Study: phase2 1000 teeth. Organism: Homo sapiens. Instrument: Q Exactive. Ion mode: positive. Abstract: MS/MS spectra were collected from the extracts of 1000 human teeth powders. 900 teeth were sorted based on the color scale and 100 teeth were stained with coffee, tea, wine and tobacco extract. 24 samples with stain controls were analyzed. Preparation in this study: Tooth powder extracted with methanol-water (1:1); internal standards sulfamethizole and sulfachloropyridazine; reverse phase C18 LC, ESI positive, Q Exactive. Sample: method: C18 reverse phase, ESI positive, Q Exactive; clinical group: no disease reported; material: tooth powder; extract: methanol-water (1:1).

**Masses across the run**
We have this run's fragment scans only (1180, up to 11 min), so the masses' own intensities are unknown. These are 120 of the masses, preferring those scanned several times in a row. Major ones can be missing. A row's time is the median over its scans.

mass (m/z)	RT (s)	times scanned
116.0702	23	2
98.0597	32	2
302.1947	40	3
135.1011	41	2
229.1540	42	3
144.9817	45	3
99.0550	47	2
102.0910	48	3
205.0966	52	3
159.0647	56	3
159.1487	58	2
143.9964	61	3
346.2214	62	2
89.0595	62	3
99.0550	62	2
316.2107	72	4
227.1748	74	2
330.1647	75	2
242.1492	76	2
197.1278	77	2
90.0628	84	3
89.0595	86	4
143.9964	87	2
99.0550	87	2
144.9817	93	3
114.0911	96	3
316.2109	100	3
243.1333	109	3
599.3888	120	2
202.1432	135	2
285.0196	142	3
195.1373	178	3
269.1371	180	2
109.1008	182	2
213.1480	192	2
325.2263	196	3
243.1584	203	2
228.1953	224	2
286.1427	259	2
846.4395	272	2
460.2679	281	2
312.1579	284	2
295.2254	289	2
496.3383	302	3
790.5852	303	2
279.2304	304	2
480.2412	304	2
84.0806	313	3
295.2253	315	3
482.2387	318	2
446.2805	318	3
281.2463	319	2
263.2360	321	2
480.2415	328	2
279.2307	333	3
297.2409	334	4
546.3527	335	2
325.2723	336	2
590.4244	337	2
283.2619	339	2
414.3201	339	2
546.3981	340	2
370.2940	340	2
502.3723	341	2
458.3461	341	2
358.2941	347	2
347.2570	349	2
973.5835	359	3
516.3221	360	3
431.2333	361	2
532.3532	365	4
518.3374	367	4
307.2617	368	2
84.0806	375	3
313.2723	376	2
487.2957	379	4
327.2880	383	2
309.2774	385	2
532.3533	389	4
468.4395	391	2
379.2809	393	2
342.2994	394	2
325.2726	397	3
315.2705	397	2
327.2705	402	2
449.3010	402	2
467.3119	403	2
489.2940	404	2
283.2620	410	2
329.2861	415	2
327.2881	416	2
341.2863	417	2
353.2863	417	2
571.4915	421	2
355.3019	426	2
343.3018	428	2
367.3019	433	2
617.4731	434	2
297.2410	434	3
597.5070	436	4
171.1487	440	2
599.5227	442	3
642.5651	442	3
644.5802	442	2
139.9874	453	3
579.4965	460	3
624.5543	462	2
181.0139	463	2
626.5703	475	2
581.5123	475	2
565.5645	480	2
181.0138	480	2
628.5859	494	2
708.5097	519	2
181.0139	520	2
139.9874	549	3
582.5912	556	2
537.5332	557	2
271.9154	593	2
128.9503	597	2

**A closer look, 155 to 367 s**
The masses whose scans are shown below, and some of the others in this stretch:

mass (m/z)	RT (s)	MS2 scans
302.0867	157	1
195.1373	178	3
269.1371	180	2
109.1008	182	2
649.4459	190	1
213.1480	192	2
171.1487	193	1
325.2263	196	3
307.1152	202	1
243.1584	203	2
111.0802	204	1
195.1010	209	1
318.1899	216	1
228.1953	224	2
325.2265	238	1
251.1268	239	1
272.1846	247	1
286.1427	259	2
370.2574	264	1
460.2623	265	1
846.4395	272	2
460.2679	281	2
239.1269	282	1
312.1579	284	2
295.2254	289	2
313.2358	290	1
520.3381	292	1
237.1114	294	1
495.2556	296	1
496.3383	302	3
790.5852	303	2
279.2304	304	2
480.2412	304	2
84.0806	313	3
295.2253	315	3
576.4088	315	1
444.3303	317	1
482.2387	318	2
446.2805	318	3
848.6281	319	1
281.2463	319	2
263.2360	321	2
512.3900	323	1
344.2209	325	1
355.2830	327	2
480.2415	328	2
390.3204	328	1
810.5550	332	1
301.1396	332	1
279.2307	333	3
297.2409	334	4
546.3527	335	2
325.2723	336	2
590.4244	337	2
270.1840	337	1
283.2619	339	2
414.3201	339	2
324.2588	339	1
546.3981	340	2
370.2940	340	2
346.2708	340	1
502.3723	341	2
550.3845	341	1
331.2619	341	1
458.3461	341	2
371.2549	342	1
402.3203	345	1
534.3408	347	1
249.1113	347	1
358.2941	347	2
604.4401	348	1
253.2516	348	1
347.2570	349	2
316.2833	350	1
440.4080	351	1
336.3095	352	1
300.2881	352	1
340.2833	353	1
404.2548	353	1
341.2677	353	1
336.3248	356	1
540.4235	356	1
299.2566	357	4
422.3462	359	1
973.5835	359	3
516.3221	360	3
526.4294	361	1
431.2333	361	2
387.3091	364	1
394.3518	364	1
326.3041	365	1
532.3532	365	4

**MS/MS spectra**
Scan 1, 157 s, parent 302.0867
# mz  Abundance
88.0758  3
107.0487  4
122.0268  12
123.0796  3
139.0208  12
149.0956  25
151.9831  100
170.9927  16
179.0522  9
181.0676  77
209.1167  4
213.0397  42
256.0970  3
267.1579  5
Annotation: Candidate ion formulas, none certain: C13H20NO3S2+, score 0.78. The first would be C13H19NO3S2 as [M+H]+. Under C13H20NO3S2+: peaks explained: 213.0397 C10H13OS2+, 181.0676 C10H13OS+, 179.0522 C10H11OS+, 170.9927 C7H7OS2+, 151.9831 C3H6NO2S2+, 149.0956 C10H13O+, 139.0208 C7H7OS+, 122.0268 C3H8NO2S+. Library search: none.

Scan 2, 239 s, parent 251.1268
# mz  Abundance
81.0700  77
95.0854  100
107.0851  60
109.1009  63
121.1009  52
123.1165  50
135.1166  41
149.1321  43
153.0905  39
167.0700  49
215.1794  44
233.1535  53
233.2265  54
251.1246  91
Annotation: Low-mass fragments fit 149.1321 C11H17+, 135.1166 C10H15+, 123.1165 C9H15+, 121.1009 C9H13+, 109.1009 C8H13+, 107.0851 C8H11+, 95.0854 C7H11+, 81.0700 C6H9+. Candidate ion formulas, none certain: C14H19O4+, score 0.41. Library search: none.

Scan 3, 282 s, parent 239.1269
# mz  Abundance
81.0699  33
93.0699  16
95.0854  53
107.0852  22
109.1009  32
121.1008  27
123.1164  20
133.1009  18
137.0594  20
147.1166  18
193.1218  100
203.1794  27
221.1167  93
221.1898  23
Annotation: Ion C13H19O4+, likely [M+H]+ of C13H18O4; structure open. This scan alone may not settle the call.
Peak assignments: m/z 221.1167 C13H17O3+; m/z 193.1218 C12H17O2+; m/z 147.1166 C11H15+; m/z 137.0594 C8H9O2+; m/z 133.1009 C10H13+; m/z 123.1164 C9H15+; m/z 121.1008 C9H13+; m/z 109.1009 C8H13+; m/z 107.0852 C8H11+; m/z 95.0854 C7H11+; m/z 93.0699 C7H9+; m/z 81.0699 C6H9+

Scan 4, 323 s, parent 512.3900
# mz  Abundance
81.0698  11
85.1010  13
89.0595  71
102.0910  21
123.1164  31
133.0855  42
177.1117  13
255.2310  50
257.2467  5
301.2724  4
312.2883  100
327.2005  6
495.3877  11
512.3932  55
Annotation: Best ion formula, uncertain: C29H54NO6+. This scan alone may not settle the call.
Peak assignments: m/z 512.3932 precursor; m/z 312.2883 C19H38NO2+; m/z 301.2724 C18H37O3+; m/z 257.2467 C16H33O2+; m/z 255.2310 C16H31O2+; m/z 123.1164 C9H15+; m/z 102.0910 C5H12NO+; m/z 85.1010 C6H13+; m/z 81.0698 C6H9+
Structure candidates for C29H53NO6 [M+H]+, most likely first: CCCCCCCCCCCCCC(=O)OCCN1C(C)(C)CC(OC(=O)CCC(=O)O)CC1(C)C (in silico), p=0.11; not listed, p=0.89

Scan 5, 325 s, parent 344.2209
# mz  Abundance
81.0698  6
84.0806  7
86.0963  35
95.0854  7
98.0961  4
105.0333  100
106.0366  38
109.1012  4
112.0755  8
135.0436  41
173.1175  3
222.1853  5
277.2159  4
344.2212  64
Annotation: [M+H]+ of C21H29NO3; probably Piperolein B, O=C(CCCCCCC=Cc1ccc2c(c1)OCO2)N1CCCCC1 or a near isomer. Likely class: Benzodioxoles.
Peak assignments: m/z 344.2212 precursor; m/z 277.2159 C18H29O2+; m/z 222.1853 C14H24NO+; m/z 135.0436 C8H7O2+; m/z 112.0755 C6H10NO+; m/z 105.0333 C7H5O+; m/z 98.0961 C6H12N+; m/z 95.0854 C7H11+; m/z 86.0963 C5H12N+; m/z 84.0806 C5H10N+; m/z 81.0698 C6H9+
Structure candidates for C21H29NO3 [M+H]+, most likely first: Piperolein B, O=C(CCCCCCC=Cc1ccc2c(c1)OCO2)N1CCCCC1, p=0.21; not listed, p=0.79

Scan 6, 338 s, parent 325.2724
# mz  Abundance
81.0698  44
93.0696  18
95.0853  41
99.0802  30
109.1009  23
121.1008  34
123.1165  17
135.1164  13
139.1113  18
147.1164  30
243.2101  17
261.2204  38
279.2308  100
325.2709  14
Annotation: Ion C20H37O3+, likely [M+H]+ of C20H36O3; structure open.
Peak assignments: m/z 325.2709 precursor; m/z 279.2308 C18H31O2+; m/z 261.2204 C18H29O+; m/z 243.2101 C18H27+; m/z 147.1164 C11H15+; m/z 139.1113 C9H15O+; m/z 135.1164 C10H15+; m/z 123.1165 C9H15+; m/z 121.1008 C9H13+; m/z 109.1009 C8H13+; m/z 99.0802 C6H11O+; m/z 95.0853 C7H11+; m/z 93.0696 C7H9+; m/z 81.0698 C6H9+

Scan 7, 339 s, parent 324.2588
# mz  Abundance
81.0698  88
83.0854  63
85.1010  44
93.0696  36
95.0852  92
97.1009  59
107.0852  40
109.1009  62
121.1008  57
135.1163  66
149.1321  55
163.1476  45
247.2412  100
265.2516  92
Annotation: Low-mass fragments fit 121.1008 C9H13+, 109.1009 C8H13+, 107.0852 C8H11+, 97.1009 C7H13+, 95.0852 C7H11+, 93.0696 C7H9+, 85.1010 C6H13+, 83.0854 C6H11+, 81.0698 C6H9+. Formula: undetermined. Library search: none.

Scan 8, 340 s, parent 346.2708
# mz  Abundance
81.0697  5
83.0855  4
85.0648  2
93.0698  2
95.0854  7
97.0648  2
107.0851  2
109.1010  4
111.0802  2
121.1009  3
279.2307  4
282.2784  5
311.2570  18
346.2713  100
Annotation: Composition C20H37NNaO2+; not identified further. Another ion of the same compound would help confirm this.
Peak assignments: m/z 346.2713 precursor; m/z 282.2784 C18H36NO+; m/z 279.2307 C18H31O2+; m/z 121.1009 C9H13+; m/z 111.0802 C7H11O+; m/z 109.1010 C8H13+; m/z 107.0851 C8H11+; m/z 97.0648 C6H9O+; m/z 95.0854 C7H11+; m/z 93.0698 C7H9+; m/z 85.0648 C5H9O+; m/z 83.0855 C6H11+; m/z 81.0697 C6H9+

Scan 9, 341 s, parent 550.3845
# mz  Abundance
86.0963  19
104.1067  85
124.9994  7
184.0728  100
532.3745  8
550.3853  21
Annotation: Level 3: LPC 20:1 | C28H56NO7P | [M+H]+.
Peak assignments: m/z 550.3853 precursor; m/z 532.3745 C28H55NO6P+; m/z 184.0728 C5H15NO4P+; m/z 124.9994 C2H6O4P+; m/z 104.1067 C5H14NO+; m/z 86.0963 C5H12N+

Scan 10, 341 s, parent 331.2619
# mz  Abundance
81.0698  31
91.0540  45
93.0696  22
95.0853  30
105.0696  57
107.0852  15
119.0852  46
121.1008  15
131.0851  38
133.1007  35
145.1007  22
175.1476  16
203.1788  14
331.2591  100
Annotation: Level 3: C22H34O2 | [M+H]+ | FA 22:5 or isomer. The isomer FA 20:5 ethyl ester fits about as well.
Peak assignments: m/z 331.2591 precursor; m/z 203.1788 C15H23+; m/z 175.1476 C13H19+; m/z 145.1007 C11H13+; m/z 133.1007 C10H13+; m/z 131.0851 C10H11+; m/z 121.1008 C9H13+; m/z 119.0852 C9H11+; m/z 107.0852 C8H11+; m/z 105.0696 C8H9+; m/z 95.0853 C7H11+; m/z 93.0696 C7H9+; m/z 91.0540 C7H7+; m/z 81.0698 C6H9+

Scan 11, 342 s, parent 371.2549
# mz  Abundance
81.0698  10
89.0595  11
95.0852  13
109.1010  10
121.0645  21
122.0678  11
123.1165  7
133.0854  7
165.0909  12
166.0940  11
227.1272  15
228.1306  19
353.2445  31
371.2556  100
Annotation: Best ion formula, uncertain: C22H36NaO3+.
Peak assignments: m/z 371.2556 precursor; m/z 353.2445 C22H34NaO2+; m/z 165.0909 C10H13O2+; m/z 123.1165 C9H15+; m/z 121.0645 C8H9O+; m/z 109.1010 C8H13+; m/z 95.0852 C7H11+; m/z 81.0698 C6H9+

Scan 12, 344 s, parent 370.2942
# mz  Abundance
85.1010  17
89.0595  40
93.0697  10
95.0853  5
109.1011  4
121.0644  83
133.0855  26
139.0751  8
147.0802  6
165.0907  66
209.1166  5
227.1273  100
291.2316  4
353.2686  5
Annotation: Ion C21H40NO4+, likely [M+NH4]+ of C21H36O4; structure open.
Peak assignments: m/z 353.2686 C21H37O4+; m/z 291.2316 C19H31O2+; m/z 227.1273 C12H19O4+; m/z 165.0907 C10H13O2+; m/z 147.0802 C10H11O+; m/z 139.0751 C8H11O2+; m/z 121.0644 C8H9O+; m/z 109.1011 C8H13+; m/z 95.0853 C7H11+; m/z 93.0697 C7H9+; m/z 85.1010 C6H13+
Structure candidates for C21H36O4 [M+NH4]+, most likely first: CCCCCCC(C)(C)c1ccc(OCCOCCOCCO)cc1, p=0.29; not listed, p=0.71

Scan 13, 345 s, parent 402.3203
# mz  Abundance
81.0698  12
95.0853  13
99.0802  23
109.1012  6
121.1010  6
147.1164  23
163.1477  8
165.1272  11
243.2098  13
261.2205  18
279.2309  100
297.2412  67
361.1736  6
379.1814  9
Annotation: Ion C22H44NO5+, likely [M+NH4]+ of C22H40O5; structure open. This scan alone may not settle the call.
Peak assignments: m/z 297.2412 C18H33O3+; m/z 165.1272 C11H17O+; m/z 163.1477 C12H19+; m/z 147.1164 C11H15+; m/z 121.1010 C9H13+; m/z 109.1012 C8H13+; m/z 99.0802 C6H11O+; m/z 95.0853 C7H11+; m/z 81.0698 C6H9+

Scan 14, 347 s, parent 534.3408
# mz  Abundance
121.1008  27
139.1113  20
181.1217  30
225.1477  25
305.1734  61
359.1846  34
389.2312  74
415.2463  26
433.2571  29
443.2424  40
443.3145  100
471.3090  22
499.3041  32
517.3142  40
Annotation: Ion C30H48NO7+, likely [M+NH4]+ of C30H44O7; structure open.
Peak assignments: m/z 517.3142 C30H45O7+; m/z 499.3041 C30H43O6+; m/z 471.3090 C29H43O5+; m/z 443.3145 C28H43O4+; m/z 433.2571 C25H37O6+; m/z 415.2463 C25H35O5+; m/z 389.2312 C23H33O5+; m/z 359.1846 C21H27O5+; m/z 305.1734 C18H25O4+; m/z 225.1477 C13H21O3+; m/z 181.1217 C11H17O2+; m/z 139.1113 C9H15O+; m/z 121.1008 C9H13+

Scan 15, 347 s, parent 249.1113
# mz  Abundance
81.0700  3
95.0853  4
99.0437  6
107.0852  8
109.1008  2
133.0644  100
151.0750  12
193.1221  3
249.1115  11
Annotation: Ion C14H17O4+, likely [M+H]+ of C14H16O4; structure open.
Peak assignments: m/z 249.1115 precursor; m/z 151.0750 C9H11O2+; m/z 133.0644 C9H9O+; m/z 107.0852 C8H11+; m/z 99.0437 C5H7O2+

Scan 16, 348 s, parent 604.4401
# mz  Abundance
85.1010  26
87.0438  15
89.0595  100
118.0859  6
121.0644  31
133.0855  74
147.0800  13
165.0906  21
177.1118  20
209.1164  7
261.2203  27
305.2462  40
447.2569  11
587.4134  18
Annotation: Composition C32H62NO9+; not identified further.
Peak assignments: m/z 587.4134 C32H59O9+; m/z 447.2569 C22H39O9+; m/z 305.2462 C20H33O2+; m/z 261.2203 C18H29O+; m/z 209.1164 C12H17O3+; m/z 165.0906 C10H13O2+; m/z 147.0800 C10H11O+; m/z 121.0644 C8H9O+; m/z 87.0438 C4H7O2+; m/z 85.1010 C6H13+

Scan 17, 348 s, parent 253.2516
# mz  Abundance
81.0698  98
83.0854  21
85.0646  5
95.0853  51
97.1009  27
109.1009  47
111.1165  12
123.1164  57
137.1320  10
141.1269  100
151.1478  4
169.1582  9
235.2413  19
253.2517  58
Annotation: Composition C17H33O+; not identified further.
Peak assignments: m/z 253.2517 precursor; m/z 235.2413 C17H31+; m/z 169.1582 C11H21O+; m/z 141.1269 C9H17O+; m/z 137.1320 C10H17+; m/z 123.1164 C9H15+; m/z 111.1165 C8H15+; m/z 109.1009 C8H13+; m/z 97.1009 C7H13+; m/z 95.0853 C7H11+; m/z 85.0646 C5H9O+; m/z 83.0854 C6H11+; m/z 81.0698 C6H9+

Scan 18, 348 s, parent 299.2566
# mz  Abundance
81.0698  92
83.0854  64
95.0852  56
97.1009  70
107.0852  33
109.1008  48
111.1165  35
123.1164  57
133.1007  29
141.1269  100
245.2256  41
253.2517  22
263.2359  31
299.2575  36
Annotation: Composition C18H35O3+; not identified further.
Peak assignments: m/z 299.2575 precursor; m/z 263.2359 C18H31O+; m/z 253.2517 C17H33O+; m/z 245.2256 C18H29+; m/z 141.1269 C9H17O+; m/z 133.1007 C10H13+; m/z 123.1164 C9H15+; m/z 111.1165 C8H15+; m/z 109.1008 C8H13+; m/z 107.0852 C8H11+; m/z 97.1009 C7H13+; m/z 95.0852 C7H11+; m/z 83.0854 C6H11+; m/z 81.0698 C6H9+

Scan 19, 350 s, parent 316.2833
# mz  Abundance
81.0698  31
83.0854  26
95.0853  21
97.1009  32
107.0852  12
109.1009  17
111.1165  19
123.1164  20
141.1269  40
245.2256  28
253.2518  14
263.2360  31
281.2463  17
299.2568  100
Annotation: Composition C18H38NO3+; not identified further.
Peak assignments: m/z 299.2568 C18H35O3+; m/z 281.2463 C18H33O2+; m/z 263.2360 C18H31O+; m/z 253.2518 C17H33O+; m/z 245.2256 C18H29+; m/z 141.1269 C9H17O+; m/z 123.1164 C9H15+; m/z 111.1165 C8H15+; m/z 109.1009 C8H13+; m/z 107.0852 C8H11+; m/z 97.1009 C7H13+; m/z 95.0853 C7H11+; m/z 83.0854 C6H11+; m/z 81.0698 C6H9+

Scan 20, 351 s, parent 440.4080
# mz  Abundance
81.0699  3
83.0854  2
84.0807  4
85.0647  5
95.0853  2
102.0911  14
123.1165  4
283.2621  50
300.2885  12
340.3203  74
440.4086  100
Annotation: Ion C27H54NO3+, likely [M+H]+ of C27H53NO3; structure open.
Peak assignments: m/z 440.4086 precursor; m/z 340.3203 C21H42NO2+; m/z 300.2885 C18H38NO2+; m/z 283.2621 C18H35O2+; m/z 123.1165 C9H15+; m/z 102.0911 C5H12NO+; m/z 85.0647 C5H9O+; m/z 84.0807 C5H10N+; m/z 81.0699 C6H9+
Structure candidates for C27H53NO3 [M+H]+, most likely first: CCCCCCCCCCCCCCCC(=O)OCCN1C(C)(C)CC(O)CC1(C)C (in silico), p=0.20; not listed, p=0.80

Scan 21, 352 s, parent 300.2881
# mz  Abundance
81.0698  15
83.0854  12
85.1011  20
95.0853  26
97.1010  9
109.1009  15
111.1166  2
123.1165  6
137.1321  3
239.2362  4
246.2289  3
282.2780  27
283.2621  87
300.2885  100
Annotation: Composition C18H38NO2+; not identified further.
Peak assignments: m/z 300.2885 precursor; m/z 283.2621 C18H35O2+; m/z 282.2780 C18H36NO+; m/z 239.2362 C16H31O+; m/z 123.1165 C9H15+; m/z 109.1009 C8H13+; m/z 97.1010 C7H13+; m/z 95.0853 C7H11+; m/z 85.1011 C6H13+; m/z 83.0854 C6H11+; m/z 81.0698 C6H9+

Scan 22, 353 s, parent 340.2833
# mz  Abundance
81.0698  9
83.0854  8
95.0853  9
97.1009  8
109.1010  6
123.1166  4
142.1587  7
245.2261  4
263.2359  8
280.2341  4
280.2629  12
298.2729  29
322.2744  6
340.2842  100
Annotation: Composition C20H38NO3+; not identified further.
Peak assignments: m/z 340.2842 precursor; m/z 322.2744 C20H36NO2+; m/z 298.2729 C18H36NO2+; m/z 280.2629 C18H34NO+; m/z 263.2359 C18H31O+; m/z 245.2261 C18H29+; m/z 142.1587 C9H20N+; m/z 123.1166 C9H15+; m/z 109.1010 C8H13+; m/z 97.1009 C7H13+; m/z 95.0853 C7H11+; m/z 83.0854 C6H11+; m/z 81.0698 C6H9+

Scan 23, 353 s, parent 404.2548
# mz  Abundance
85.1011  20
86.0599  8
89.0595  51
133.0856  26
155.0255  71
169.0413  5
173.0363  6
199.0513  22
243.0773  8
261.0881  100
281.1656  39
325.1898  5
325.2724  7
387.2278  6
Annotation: Composition C21H39ClNO4+; not identified further.
Peak assignments: m/z 387.2278 C21H36ClO4+; m/z 325.2724 C20H37O3+; m/z 261.0881 C12H18ClO4+; m/z 199.0513 C10H12ClO2+; m/z 173.0363 C8H10ClO2+; m/z 169.0413 C9H10ClO+; m/z 155.0255 C8H8ClO+; m/z 85.1011 C6H13+

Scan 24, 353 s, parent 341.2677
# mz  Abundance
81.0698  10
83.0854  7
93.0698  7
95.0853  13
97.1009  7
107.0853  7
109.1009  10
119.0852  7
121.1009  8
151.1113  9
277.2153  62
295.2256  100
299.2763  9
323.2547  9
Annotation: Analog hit: FA 18:2 ethyl ester | [M+H]+ | delta +31.9898 | +O2. 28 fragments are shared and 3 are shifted. Likely C20H36O4, observed as [M+H]+. Reads as two more oxygens. The scaffold is a hypothesis.
Peak assignments: m/z 295.2256 C18H31O3+; m/z 277.2153 C18H29O2+; m/z 121.1009 C9H13+; m/z 119.0852 C9H11+; m/z 109.1009 C8H13+; m/z 107.0853 C8H11+; m/z 97.1009 C7H13+; m/z 95.0853 C7H11+; m/z 93.0698 C7H9+; m/z 83.0854 C6H11+; m/z 81.0698 C6H9+

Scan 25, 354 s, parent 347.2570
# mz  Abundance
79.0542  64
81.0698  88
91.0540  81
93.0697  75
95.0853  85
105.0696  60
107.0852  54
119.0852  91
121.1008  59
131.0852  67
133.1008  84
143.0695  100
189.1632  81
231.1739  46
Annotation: Composition C22H35O3+; not identified further.
Peak assignments: m/z 231.1739 C16H23O+; m/z 189.1632 C14H21+; m/z 143.0695 C7H11O3+; m/z 133.1008 C10H13+; m/z 131.0852 C10H11+; m/z 121.1008 C9H13+; m/z 119.0852 C9H11+; m/z 107.0852 C8H11+; m/z 105.0696 C8H9+; m/z 95.0853 C7H11+; m/z 93.0697 C7H9+; m/z 91.0540 C7H7+; m/z 81.0698 C6H9+; m/z 79.0542 C6H7+

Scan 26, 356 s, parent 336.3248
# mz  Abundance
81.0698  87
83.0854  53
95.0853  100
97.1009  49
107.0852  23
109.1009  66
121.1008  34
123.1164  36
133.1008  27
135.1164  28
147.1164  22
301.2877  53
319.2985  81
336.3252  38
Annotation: Ion C22H42NO+, likely [M+H]+ of C22H41NO; structure open.
Peak assignments: m/z 336.3252 precursor; m/z 319.2985 C22H39O+; m/z 301.2877 C22H37+; m/z 147.1164 C11H15+; m/z 135.1164 C10H15+; m/z 133.1008 C10H13+; m/z 123.1164 C9H15+; m/z 121.1008 C9H13+; m/z 109.1009 C8H13+; m/z 107.0852 C8H11+; m/z 97.1009 C7H13+; m/z 95.0853 C7H11+; m/z 83.0854 C6H11+; m/z 81.0698 C6H9+

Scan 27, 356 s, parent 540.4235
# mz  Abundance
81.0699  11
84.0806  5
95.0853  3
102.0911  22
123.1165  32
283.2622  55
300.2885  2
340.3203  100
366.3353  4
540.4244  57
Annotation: Composition C31H58NO6+; not identified further.
Peak assignments: m/z 540.4244 precursor; m/z 366.3353 C23H44NO2+; m/z 340.3203 C21H42NO2+; m/z 283.2622 C18H35O2+; m/z 123.1165 C9H15+; m/z 102.0911 C5H12NO+; m/z 84.0806 C5H10N+; m/z 81.0699 C6H9+

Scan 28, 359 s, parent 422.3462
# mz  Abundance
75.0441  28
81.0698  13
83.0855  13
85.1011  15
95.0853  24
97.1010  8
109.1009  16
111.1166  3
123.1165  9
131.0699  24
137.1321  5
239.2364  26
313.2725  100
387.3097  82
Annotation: Ion C22H48NO6+, likely [M+NH4]+ of C22H44O6; structure open.
Peak assignments: m/z 387.3097 C22H43O5+; m/z 313.2725 C19H37O3+; m/z 137.1321 C10H17+; m/z 131.0699 C6H11O3+; m/z 123.1165 C9H15+; m/z 109.1009 C8H13+; m/z 97.1010 C7H13+; m/z 95.0853 C7H11+; m/z 85.1011 C6H13+; m/z 83.0855 C6H11+; m/z 81.0698 C6H9+; m/z 75.0441 C3H7O2+
Structure candidates for C22H44O6 [M+NH4]+, most likely first: [3-(2,3-dihydroxypropoxy)-2-hydroxypropyl] hexadecanoate, CCCCCCCCCCCCCCCC(=O)OCC(O)COCC(O)CO, p=0.44; CC(C)CCCCCCCCCCCCC(=O)OCC(O)COCC(O)CO, p=0.05; [2-(2,3-dihydroxypropoxy)-3-hydroxypropyl] hexadecanoate, CCCCCCCCCCCCCCCC(=O)OCC(CO)OCC(O)CO, p=0.04; CCCCCCCCCCCCCCCC(=O)OC(CO)COCC(O)CO (in silico), p=0.03; not listed, p=0.44

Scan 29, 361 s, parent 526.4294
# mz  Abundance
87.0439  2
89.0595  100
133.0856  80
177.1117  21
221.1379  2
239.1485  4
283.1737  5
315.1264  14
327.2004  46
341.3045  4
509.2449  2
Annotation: Ion C27H60NO8+, likely [M+NH4]+ of C27H56O8; structure open.
Peak assignments: m/z 327.2004 C14H31O8+; m/z 283.1737 C12H27O7+; m/z 239.1485 C10H23O6+
Structure candidates for C27H56O8 [M+NH4]+, most likely first: CCCCCCCCCCCCCOCCOCCOCCOCCOCCOCCOCCO, p=0.19; CCCCCCCCCCCC(C)OCCOCCOCCOCCOCCOCCOCCO (in silico), p=0.10; not listed, p=0.71

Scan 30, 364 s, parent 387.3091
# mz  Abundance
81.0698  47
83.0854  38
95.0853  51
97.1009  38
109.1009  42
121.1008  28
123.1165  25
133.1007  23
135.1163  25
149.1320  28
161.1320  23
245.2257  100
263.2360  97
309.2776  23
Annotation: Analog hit: Nephromopsic acid | CCCCCCCCCCCCCC1OC(=O)C(C)C1C(=O)O | [M+CH3OH+H]+ | delta +28.0313 | +C2H4. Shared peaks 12, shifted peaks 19. Formula C21H38O4, [M+CH3OH+H]+. The formula is firmer than the structure.
Peak assignments: m/z 309.2776 C20H37O2+; m/z 161.1320 C12H17+; m/z 149.1320 C11H17+; m/z 135.1163 C10H15+; m/z 133.1007 C10H13+; m/z 123.1165 C9H15+; m/z 121.1008 C9H13+; m/z 109.1009 C8H13+; m/z 97.1009 C7H13+; m/z 95.0853 C7H11+; m/z 83.0854 C6H11+; m/z 81.0698 C6H9+

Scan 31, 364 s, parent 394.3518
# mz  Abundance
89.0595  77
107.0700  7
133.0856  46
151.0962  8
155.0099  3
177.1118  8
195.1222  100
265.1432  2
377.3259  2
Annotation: Ion C21H48NO5+, likely [M+NH4]+ of C21H44O5; structure open.
Peak assignments: m/z 195.1222 C8H19O5+; m/z 151.0962 C6H15O4+; m/z 107.0700 C4H11O3+
Structure candidates for C21H44O5 [M+NH4]+, most likely first: 2-[2-[2-(2-tridecoxyethoxy)ethoxy]ethoxy]ethanol, CCCCCCCCCCCCCOCCOCCOCCOCCO, p=0.13; 2-[2-[2-(2-tridecan-7-yloxyethoxy)ethoxy]ethoxy]ethanol, CCCCCCC(CCCCCC)OCCOCCOCCOCCO, p=0.06; CCCCCCCCCCCC(C)OCCOCCOCCOCCO (in silico), p=0.04; not listed, p=0.77

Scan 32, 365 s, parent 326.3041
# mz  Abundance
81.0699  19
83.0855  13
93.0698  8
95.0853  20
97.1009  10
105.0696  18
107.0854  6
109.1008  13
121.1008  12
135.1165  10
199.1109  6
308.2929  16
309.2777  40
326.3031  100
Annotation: [M+H]+ of NAE 18:1, C20H39NO2.
Peak assignments: m/z 326.3031 precursor; m/z 309.2777 C20H37O2+; m/z 308.2929 C20H38NO+; m/z 135.1165 C10H15+; m/z 121.1008 C9H13+; m/z 109.1008 C8H13+; m/z 107.0854 C8H11+; m/z 105.0696 C8H9+; m/z 97.1009 C7H13+; m/z 95.0853 C7H11+; m/z 93.0698 C7H9+; m/z 83.0855 C6H11+; m/z 81.0699 C6H9+

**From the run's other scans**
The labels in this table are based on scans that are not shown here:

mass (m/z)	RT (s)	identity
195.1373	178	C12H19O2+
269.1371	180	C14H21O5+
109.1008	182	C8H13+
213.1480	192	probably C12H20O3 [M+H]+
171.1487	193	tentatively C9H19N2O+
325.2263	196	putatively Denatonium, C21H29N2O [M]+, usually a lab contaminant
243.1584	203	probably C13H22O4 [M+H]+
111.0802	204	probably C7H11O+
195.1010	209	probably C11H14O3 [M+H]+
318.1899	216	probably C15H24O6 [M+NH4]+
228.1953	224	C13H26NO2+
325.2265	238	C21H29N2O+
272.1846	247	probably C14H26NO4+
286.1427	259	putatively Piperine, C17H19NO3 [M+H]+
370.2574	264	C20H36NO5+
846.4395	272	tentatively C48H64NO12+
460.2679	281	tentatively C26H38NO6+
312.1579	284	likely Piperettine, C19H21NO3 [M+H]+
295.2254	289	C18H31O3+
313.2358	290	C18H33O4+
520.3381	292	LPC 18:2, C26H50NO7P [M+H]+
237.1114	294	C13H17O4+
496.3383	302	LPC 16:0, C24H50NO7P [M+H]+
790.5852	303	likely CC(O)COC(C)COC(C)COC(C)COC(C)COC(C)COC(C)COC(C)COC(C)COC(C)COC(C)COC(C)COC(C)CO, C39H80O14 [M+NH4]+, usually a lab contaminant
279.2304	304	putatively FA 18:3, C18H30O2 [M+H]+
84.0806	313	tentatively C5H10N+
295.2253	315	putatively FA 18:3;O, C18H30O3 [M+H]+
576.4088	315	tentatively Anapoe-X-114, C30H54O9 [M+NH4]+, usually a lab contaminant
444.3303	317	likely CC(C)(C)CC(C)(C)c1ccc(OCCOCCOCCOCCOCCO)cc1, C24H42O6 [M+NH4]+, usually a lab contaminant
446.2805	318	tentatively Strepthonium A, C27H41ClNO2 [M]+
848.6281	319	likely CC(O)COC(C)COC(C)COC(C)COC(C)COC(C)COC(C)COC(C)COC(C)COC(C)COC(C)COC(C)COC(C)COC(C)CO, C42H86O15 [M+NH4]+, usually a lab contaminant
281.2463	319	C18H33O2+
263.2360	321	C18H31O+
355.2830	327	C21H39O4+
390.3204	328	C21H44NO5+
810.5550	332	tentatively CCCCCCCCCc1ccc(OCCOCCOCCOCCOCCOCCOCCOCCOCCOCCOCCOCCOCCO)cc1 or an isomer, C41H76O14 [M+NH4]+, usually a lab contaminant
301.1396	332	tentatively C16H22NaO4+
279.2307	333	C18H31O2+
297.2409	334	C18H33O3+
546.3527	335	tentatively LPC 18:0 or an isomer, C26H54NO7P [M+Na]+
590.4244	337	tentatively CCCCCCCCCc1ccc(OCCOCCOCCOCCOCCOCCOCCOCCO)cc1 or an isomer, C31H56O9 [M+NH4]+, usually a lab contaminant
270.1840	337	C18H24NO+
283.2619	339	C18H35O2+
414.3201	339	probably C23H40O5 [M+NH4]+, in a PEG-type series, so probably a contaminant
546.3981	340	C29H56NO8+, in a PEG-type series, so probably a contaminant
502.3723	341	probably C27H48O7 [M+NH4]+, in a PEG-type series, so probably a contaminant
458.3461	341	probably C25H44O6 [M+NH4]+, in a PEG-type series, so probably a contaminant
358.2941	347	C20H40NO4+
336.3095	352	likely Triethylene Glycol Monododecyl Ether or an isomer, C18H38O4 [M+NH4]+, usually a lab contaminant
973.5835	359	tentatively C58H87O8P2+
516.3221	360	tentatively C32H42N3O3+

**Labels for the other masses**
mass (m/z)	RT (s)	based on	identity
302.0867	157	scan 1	unknown
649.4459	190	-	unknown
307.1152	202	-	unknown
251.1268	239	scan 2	unknown
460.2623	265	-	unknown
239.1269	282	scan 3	probably C13H18O4 [M+H]+
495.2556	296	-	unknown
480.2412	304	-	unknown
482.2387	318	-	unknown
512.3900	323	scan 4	tentatively C29H54NO6+
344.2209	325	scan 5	likely Piperolein B or an isomer, C21H29NO3 [M+H]+
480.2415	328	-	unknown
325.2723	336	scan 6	probably C20H36O3 [M+H]+
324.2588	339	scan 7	unknown
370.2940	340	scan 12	probably C21H36O4 [M+NH4]+, in a PEG-type series, so probably a contaminant
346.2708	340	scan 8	probably C20H37NNaO2+
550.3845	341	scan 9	LPC 20:1, C28H56NO7P [M+H]+
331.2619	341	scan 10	tentatively FA 22:5 or an isomer, C22H34O2 [M+H]+
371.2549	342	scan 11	tentatively C22H36NaO3+
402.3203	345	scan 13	probably C22H40O5 [M+NH4]+
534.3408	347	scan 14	probably C30H44O7 [M+NH4]+
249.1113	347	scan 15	probably C14H16O4 [M+H]+
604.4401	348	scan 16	C32H62NO9+
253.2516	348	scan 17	C17H33O+
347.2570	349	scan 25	C22H35O3+
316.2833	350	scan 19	C18H38NO3+
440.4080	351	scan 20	probably C27H53NO3 [M+H]+
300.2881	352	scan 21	C18H38NO2+
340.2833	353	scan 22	C20H38NO3+
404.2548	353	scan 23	C21H39ClNO4+
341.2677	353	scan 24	probably C20H36O4 [M+H]+
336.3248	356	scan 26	probably C22H41NO [M+H]+
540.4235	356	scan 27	C31H58NO6+
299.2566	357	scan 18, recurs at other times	C18H35O3+ (perhaps background, or a peak's tail)
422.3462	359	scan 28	probably C22H44O6 [M+NH4]+
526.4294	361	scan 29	probably C27H56O8 [M+NH4]+, in a PEG-type series, so probably a contaminant
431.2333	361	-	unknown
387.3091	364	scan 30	probably C21H38O4 [M+CH3OH+H]+
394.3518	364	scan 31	probably C21H44O5 [M+NH4]+, in a PEG-type series, so probably a contaminant
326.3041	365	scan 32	NAE 18:1, C20H39NO2 [M+H]+
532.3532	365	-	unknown